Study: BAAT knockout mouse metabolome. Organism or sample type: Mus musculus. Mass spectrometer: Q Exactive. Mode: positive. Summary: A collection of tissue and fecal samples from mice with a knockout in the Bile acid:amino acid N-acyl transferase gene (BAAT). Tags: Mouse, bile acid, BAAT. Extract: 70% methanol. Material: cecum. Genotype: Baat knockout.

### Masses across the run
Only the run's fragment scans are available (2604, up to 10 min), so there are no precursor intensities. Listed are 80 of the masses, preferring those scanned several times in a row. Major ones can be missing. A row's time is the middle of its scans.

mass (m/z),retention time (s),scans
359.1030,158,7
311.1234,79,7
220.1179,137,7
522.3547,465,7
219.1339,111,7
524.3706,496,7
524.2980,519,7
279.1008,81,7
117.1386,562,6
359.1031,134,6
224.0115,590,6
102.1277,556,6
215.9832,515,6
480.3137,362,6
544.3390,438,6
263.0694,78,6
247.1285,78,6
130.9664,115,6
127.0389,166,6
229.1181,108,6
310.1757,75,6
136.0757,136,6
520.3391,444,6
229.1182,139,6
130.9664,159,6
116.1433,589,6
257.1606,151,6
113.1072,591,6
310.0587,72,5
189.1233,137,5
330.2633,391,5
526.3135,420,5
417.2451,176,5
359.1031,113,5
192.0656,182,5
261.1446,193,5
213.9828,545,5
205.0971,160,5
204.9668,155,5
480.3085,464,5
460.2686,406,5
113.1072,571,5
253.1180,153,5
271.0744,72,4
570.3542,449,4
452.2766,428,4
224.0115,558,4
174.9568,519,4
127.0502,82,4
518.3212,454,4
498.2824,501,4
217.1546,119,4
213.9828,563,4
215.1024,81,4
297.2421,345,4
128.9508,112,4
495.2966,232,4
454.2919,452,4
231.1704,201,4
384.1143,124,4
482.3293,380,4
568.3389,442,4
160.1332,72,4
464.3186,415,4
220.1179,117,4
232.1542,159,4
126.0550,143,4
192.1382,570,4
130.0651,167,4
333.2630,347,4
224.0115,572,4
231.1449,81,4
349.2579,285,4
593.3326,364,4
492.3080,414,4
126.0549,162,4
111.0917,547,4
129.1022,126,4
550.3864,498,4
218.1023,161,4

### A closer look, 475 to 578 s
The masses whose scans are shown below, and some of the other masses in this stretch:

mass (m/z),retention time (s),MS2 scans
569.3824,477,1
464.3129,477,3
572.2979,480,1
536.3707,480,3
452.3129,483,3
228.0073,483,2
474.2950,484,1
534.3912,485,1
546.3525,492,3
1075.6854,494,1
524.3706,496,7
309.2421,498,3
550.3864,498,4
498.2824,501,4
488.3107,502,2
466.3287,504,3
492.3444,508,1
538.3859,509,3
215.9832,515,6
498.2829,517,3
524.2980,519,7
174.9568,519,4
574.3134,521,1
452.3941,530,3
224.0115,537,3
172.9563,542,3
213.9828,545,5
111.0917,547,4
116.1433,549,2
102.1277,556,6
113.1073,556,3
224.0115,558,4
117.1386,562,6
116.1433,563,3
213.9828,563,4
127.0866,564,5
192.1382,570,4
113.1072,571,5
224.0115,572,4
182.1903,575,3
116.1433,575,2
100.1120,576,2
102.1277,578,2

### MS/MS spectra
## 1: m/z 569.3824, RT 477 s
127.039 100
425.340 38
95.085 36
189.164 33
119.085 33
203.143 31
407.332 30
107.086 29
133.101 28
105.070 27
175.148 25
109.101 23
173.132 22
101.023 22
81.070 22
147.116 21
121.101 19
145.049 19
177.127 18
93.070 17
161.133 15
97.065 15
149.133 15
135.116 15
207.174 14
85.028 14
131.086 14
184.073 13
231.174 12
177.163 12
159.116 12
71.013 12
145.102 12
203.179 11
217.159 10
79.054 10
Best ion formula, uncertain: C35H53O6+. (p = 0.74).
Assigned peaks:
425.340 = C29H45O2+
407.332 = C29H43O+
231.174 = C16H23O+
217.159 = C15H21O+
207.174 = C14H23O+
203.179 = C15H23+
203.143 = C14H19O+
189.164 = C14H21+
177.163 = C13H21+
177.127 = C12H17O+
175.148 = C13H19+
173.132 = C13H17+
161.133 = C12H17+
159.116 = C12H15+
149.133 = C11H17+
147.116 = C11H15+
145.102 = C11H13+
145.049 = C6H9O4+
135.116 = C10H15+
133.101 = C10H13+
131.086 = C10H11+
127.039 = C6H7O3+
121.101 = C9H13+
119.085 = C9H11+
109.101 = C8H13+
107.086 = C8H11+
105.070 = C8H9+
101.023 = C4H5O3+
97.065 = C6H9O+
95.085 = C7H11+
93.070 = C7H9+
85.028 = C4H5O2+
81.070 = C6H9+
79.054 = C6H7+
71.013 = C3H3O2+

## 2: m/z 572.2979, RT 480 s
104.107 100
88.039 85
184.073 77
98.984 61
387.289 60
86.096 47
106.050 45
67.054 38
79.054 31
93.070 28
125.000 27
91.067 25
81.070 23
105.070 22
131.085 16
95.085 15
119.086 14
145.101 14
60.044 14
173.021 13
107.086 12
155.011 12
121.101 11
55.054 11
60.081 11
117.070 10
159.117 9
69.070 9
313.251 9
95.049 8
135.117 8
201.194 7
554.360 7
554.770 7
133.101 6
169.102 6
Tentatively the lipid LPS 22:5 (C28H46NO9P, [M+H]+). (p = 0.64).
Assigned peaks:
387.289 = C25H39O3+
313.251 = C22H33O+
184.073 = C5H15NO4P+
173.021 = C3H10O6P+
169.102 = C13H13+
159.117 = C12H15+
155.011 = C3H8O5P+
145.101 = C11H13+
135.117 = C10H15+
133.101 = C10H13+
131.085 = C10H11+
125.000 = C2H6O4P+
121.101 = C9H13+
119.086 = C9H11+
117.070 = C9H9+
107.086 = C8H11+
106.050 = C3H8NO3+
105.070 = C8H9+
104.107 = C5H14NO+
98.984 = H4O4P+
95.085 = C7H11+
95.049 = C6H7O+
93.070 = C7H9+
88.039 = C3H6NO2+
86.096 = C5H12N+
81.070 = C6H9+
79.054 = C6H7+
69.070 = C5H9+
67.054 = C5H7+
60.081 = C3H10N+
60.044 = C2H6NO+
55.054 = C4H7+

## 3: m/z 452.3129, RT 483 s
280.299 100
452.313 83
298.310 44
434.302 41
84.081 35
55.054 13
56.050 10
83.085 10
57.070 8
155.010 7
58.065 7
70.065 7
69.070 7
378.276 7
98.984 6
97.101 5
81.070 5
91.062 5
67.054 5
Lipid LPE O-17:1 (C22H46NO6P, [M+H]+); chains and positions are not fixed. (p = 0.97).
Assigned peaks:
452.313 = C22H47NO6P+ (precursor)
434.302 = C22H45NO5P+ (loss of H2O)
378.276 = C19H41NO4P+ (loss of C3H6O2)
298.310 = C19H40NO+
280.299 = C19H38N+
155.010 = C3H8O5P+
98.984 = H4O4P+
97.101 = C7H13+
84.081 = C5H10N+
83.085 = C6H11+
81.070 = C6H9+
70.065 = C4H8N+
69.070 = C5H9+
67.054 = C5H7+
58.065 = C3H8N+
57.070 = C4H9+
56.050 = C3H6N+
55.054 = C4H7+

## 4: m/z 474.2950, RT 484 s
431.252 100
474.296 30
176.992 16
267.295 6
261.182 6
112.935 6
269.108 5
Comes out with scan 3, and the two masses fit one molecule, C22H46NO6P, as [M+H]+ there and [M+Na]+ here. The ion is then C22H46NNaO6P+.
Assigned peaks:
474.296 = C22H46NNaO6P+ (precursor)
431.252 = C20H41NaO6P+ (loss of C2H5N)
176.992 = C3H7NaO5P+

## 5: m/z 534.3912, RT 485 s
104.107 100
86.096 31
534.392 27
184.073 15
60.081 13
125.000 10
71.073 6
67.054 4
Ion formula C28H57NO6P+; adduct and structure open. (p = 0.99).
Assigned peaks:
534.392 = C28H57NO6P+ (precursor)
184.073 = C5H15NO4P+
125.000 = C2H6O4P+
104.107 = C5H14NO+
86.096 = C5H12N+
67.054 = C5H7+
60.081 = C3H10N+

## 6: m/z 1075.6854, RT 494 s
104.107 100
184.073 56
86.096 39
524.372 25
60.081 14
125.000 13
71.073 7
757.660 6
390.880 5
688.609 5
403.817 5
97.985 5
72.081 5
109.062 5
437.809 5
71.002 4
By mass alone: 104.107 C5H14NO+, 86.096 C5H12N+, 60.081 C3H10N+. Possible markers: 104.107 (choline). No confident formula. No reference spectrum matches.

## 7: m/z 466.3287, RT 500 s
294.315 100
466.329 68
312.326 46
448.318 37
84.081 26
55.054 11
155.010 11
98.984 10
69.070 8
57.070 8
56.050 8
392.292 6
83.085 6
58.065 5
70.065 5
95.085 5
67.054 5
Ion formula C23H49NO6P+; adduct and structure open. (p = 1.00). Class: Glycerophospholipids.
Assigned peaks:
466.329 = C23H49NO6P+ (precursor)
448.318 = C23H47NO5P+ (loss of H2O)
392.292 = C20H43NO4P+ (loss of C3H6O2)
312.326 = C20H42NO+
294.315 = C20H40N+
155.010 = C3H8O5P+
98.984 = H4O4P+
95.085 = C7H11+
84.081 = C5H10N+
83.085 = C6H11+
70.065 = C4H8N+
69.070 = C5H9+
67.054 = C5H7+
58.065 = C3H8N+
57.070 = C4H9+
56.050 = C3H6N+
55.054 = C4H7+

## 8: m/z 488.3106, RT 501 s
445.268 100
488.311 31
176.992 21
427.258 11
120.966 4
Likely the lipid LPE O-18:1 (C23H48NO6P, [M+Na]+). (p = 0.72).
Assigned peaks:
488.311 = C23H48NNaO6P+ (precursor)
445.268 = C21H43NaO6P+ (loss of C2H5N)
427.258 = C21H41NaO5P+ (loss of C2H7NO)
176.992 = C3H7NaO5P+

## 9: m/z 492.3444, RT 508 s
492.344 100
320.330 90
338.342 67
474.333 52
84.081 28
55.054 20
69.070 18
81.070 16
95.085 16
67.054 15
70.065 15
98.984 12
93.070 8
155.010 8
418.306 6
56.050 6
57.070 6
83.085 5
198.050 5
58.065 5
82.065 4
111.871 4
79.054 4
Lipid LPE O-20:2 (C25H50NO6P, [M+H]+); chains and positions are not fixed. (p = 0.92).
Assigned peaks:
492.344 = C25H51NO6P+ (precursor)
474.333 = C25H49NO5P+ (loss of H2O)
338.342 = C22H44NO+
320.330 = C22H42N+
155.010 = C3H8O5P+
98.984 = H4O4P+
95.085 = C7H11+
93.070 = C7H9+
84.081 = C5H10N+
83.085 = C6H11+
82.065 = C5H8N+
81.070 = C6H9+
79.054 = C6H7+
70.065 = C4H8N+
69.070 = C5H9+
67.054 = C5H7+
58.065 = C3H8N+
57.070 = C4H9+
56.050 = C3H6N+
55.054 = C4H7+

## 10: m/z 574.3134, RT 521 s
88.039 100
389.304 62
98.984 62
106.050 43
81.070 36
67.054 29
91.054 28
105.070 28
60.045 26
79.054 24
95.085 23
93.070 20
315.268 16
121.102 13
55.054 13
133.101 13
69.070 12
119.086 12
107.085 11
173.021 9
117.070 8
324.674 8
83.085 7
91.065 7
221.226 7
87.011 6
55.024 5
Tentatively the lipid LPS 22:4 (C28H48NO9P, [M+H]+). (p = 0.67).
Assigned peaks:
389.304 = C25H41O3+
315.268 = C22H35O+
221.226 = C16H29+
173.021 = C3H10O6P+
133.101 = C10H13+
121.102 = C9H13+
119.086 = C9H11+
117.070 = C9H9+
107.085 = C8H11+
106.050 = C3H8NO3+
105.070 = C8H9+
98.984 = H4O4P+
95.085 = C7H11+
93.070 = C7H9+
91.054 = C7H7+
88.039 = C3H6NO2+
83.085 = C6H11+
81.070 = C6H9+
79.054 = C6H7+
69.070 = C5H9+
67.054 = C5H7+
60.045 = C2H6NO+
55.054 = C4H7+

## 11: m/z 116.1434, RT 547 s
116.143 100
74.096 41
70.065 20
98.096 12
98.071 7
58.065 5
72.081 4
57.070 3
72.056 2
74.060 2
Ion C7H18N+, likely [M+H]+ of C7H17N; structure open. (p = 0.95).
Assigned peaks:
116.143 = C7H18N+ (precursor)
74.096 = C4H12N+ (loss of C3H6)
72.081 = C4H10N+ (loss of C3H8)
58.065 = C3H8N+ (loss of C4H10)
57.070 = C4H9+ (loss of C3H9N)
Chance of each structure for C7H17N [M+H]+:
N,N-diethylpropan-2-amine, CCN(CC)C(C)C 10%
CCCN(CC)CC 6%
something else 84%

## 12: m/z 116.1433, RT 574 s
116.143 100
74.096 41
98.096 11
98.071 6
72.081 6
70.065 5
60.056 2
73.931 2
Ion C7H18N+, likely [M+H]+ of C7H17N; structure open. (p = 0.96).
Assigned peaks:
116.143 = C7H18N+ (precursor)
74.096 = C4H12N+ (loss of C3H6)
72.081 = C4H10N+ (loss of C3H8)
Chance of each structure for C7H17N [M+H]+:
N,N-diethylpropan-2-amine, CCN(CC)C(C)C 10%
CCCN(CC)CC 6%
something else 84%

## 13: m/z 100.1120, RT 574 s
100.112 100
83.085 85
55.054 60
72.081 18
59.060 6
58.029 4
Ion formula C6H14N+; adduct and structure open. Possibly formed in the source. (p = 1.00).
Assigned peaks:
100.112 = C6H14N+ (precursor)
83.085 = C6H11+ (loss of NH3)
72.081 = C4H10N+ (loss of C2H4)
55.054 = C4H7+ (loss of C2H7N)

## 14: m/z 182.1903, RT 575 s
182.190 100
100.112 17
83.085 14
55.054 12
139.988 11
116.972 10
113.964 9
Ion formula C12H24N+; adduct and structure open. (p = 0.99).
Assigned peaks:
182.190 = C12H24N+ (precursor)
100.112 = C6H14N+ (loss of C6H10)
83.085 = C6H11+ (loss of C6H13N)
55.054 = C4H7+

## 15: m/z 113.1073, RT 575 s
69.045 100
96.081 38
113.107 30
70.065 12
Ion C6H13N2+, likely [M+H]+ of C6H12N2; structure open. (p = 0.93).
Assigned peaks:
113.107 = C6H13N2+ (precursor)
96.081 = C6H10N+ (loss of NH3)
70.065 = C4H8N+ (loss of C2H5N)
69.045 = C3H5N2+ (loss of C3H8)

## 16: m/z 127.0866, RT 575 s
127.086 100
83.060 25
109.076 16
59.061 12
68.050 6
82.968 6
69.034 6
Ion C6H11N2O+, likely [M+H]+ of C6H10N2O; structure open. (p = 0.74).
Assigned peaks:
127.086 = C6H11N2O+ (precursor)
109.076 = C6H9N2+ (loss of H2O)
83.060 = C4H7N2+ (loss of C2H4O)
69.034 = C4H5O+ (loss of C2H6N2)
68.050 = C4H6N+ (loss of C2H5NO)
59.061 = C2H7N2+ (loss of C4H4O)
Chance of each structure:
2-(3-methylimidazol-3-ium-1-yl)ethanol, C[n+]1ccn(CCO)c1 as [M]+ 11%
2,6-dimethyl-4,5-dihydropyrimidin-4-ol, CC1=NC(C)=NC(O)C1 as [M+H]+ 3%
something else 86%

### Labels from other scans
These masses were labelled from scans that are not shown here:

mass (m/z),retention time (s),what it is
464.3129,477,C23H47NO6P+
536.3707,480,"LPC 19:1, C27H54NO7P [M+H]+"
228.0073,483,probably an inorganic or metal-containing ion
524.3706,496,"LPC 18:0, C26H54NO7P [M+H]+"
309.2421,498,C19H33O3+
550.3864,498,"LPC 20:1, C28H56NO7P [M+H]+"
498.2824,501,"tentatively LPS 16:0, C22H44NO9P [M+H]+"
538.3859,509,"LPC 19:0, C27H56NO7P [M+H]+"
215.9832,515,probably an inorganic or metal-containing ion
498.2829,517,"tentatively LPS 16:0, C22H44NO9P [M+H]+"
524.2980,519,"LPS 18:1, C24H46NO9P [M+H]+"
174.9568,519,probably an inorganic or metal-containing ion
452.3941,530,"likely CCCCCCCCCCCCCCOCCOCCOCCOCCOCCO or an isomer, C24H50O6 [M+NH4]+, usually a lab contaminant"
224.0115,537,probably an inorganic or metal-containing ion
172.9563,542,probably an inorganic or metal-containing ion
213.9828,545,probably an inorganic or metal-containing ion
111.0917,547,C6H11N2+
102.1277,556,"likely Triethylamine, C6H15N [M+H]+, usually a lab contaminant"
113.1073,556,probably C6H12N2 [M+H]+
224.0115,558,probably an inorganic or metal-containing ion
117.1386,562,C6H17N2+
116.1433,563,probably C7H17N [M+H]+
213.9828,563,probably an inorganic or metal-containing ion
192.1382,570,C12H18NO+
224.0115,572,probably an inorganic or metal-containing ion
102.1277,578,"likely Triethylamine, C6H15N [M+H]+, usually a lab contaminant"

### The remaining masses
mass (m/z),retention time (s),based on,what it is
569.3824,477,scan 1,tentatively C35H53O6+
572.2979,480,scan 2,"tentatively LPS 22:5, C28H46NO9P [M+H]+"
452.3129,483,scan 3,"LPE O-17:1, C22H46NO6P [M+H]+"
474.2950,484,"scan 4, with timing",probably [M+Na]+ of the molecule that gives 452.3129 (LPE O-17:1)
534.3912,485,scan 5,C28H57NO6P+
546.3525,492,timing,probably [M+Na]+ of the molecule that gives 524.3706 (LPC 18:0)
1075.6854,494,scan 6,unknown
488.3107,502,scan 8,"likely LPE O-18:1, C23H48NO6P [M+Na]+"
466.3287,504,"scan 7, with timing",probably [M+H]+ of the molecule that gives 488.3107 (likely LPE O-18:1)
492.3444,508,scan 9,"LPE O-20:2, C25H50NO6P [M+H]+"
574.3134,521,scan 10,"tentatively LPS 22:4, C28H48NO9P [M+H]+"
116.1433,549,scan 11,probably C7H17N [M+H]+
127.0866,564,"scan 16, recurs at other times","probably C6H10N2O [M+H]+ (perhaps background, or a peak's tail)"
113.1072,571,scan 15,probably C6H12N2 [M+H]+
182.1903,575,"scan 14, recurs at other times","C12H24N+ (perhaps background, or a peak's tail)"
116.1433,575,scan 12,probably C7H17N [M+H]+
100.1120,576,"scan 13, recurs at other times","C6H14N+ (perhaps background, or a peak's tail)"

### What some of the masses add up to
- At 483 s, 2 masses probably come from one molecule, LPE O-17:1 (C22H46NO6P): 452.3129 [M+H]+ and 474.2950 [M+Na]+.
- At 496 s, 2 masses probably come from one molecule, LPC 18:0 (C26H54NO7P): 524.3706 [M+H]+ and 546.3525 [M+Na]+.
- At 502 s, 2 masses probably come from one molecule, likely LPE O-18:1 (C23H48NO6P): 488.3107 [M+Na]+ and 466.3287 [M+H]+.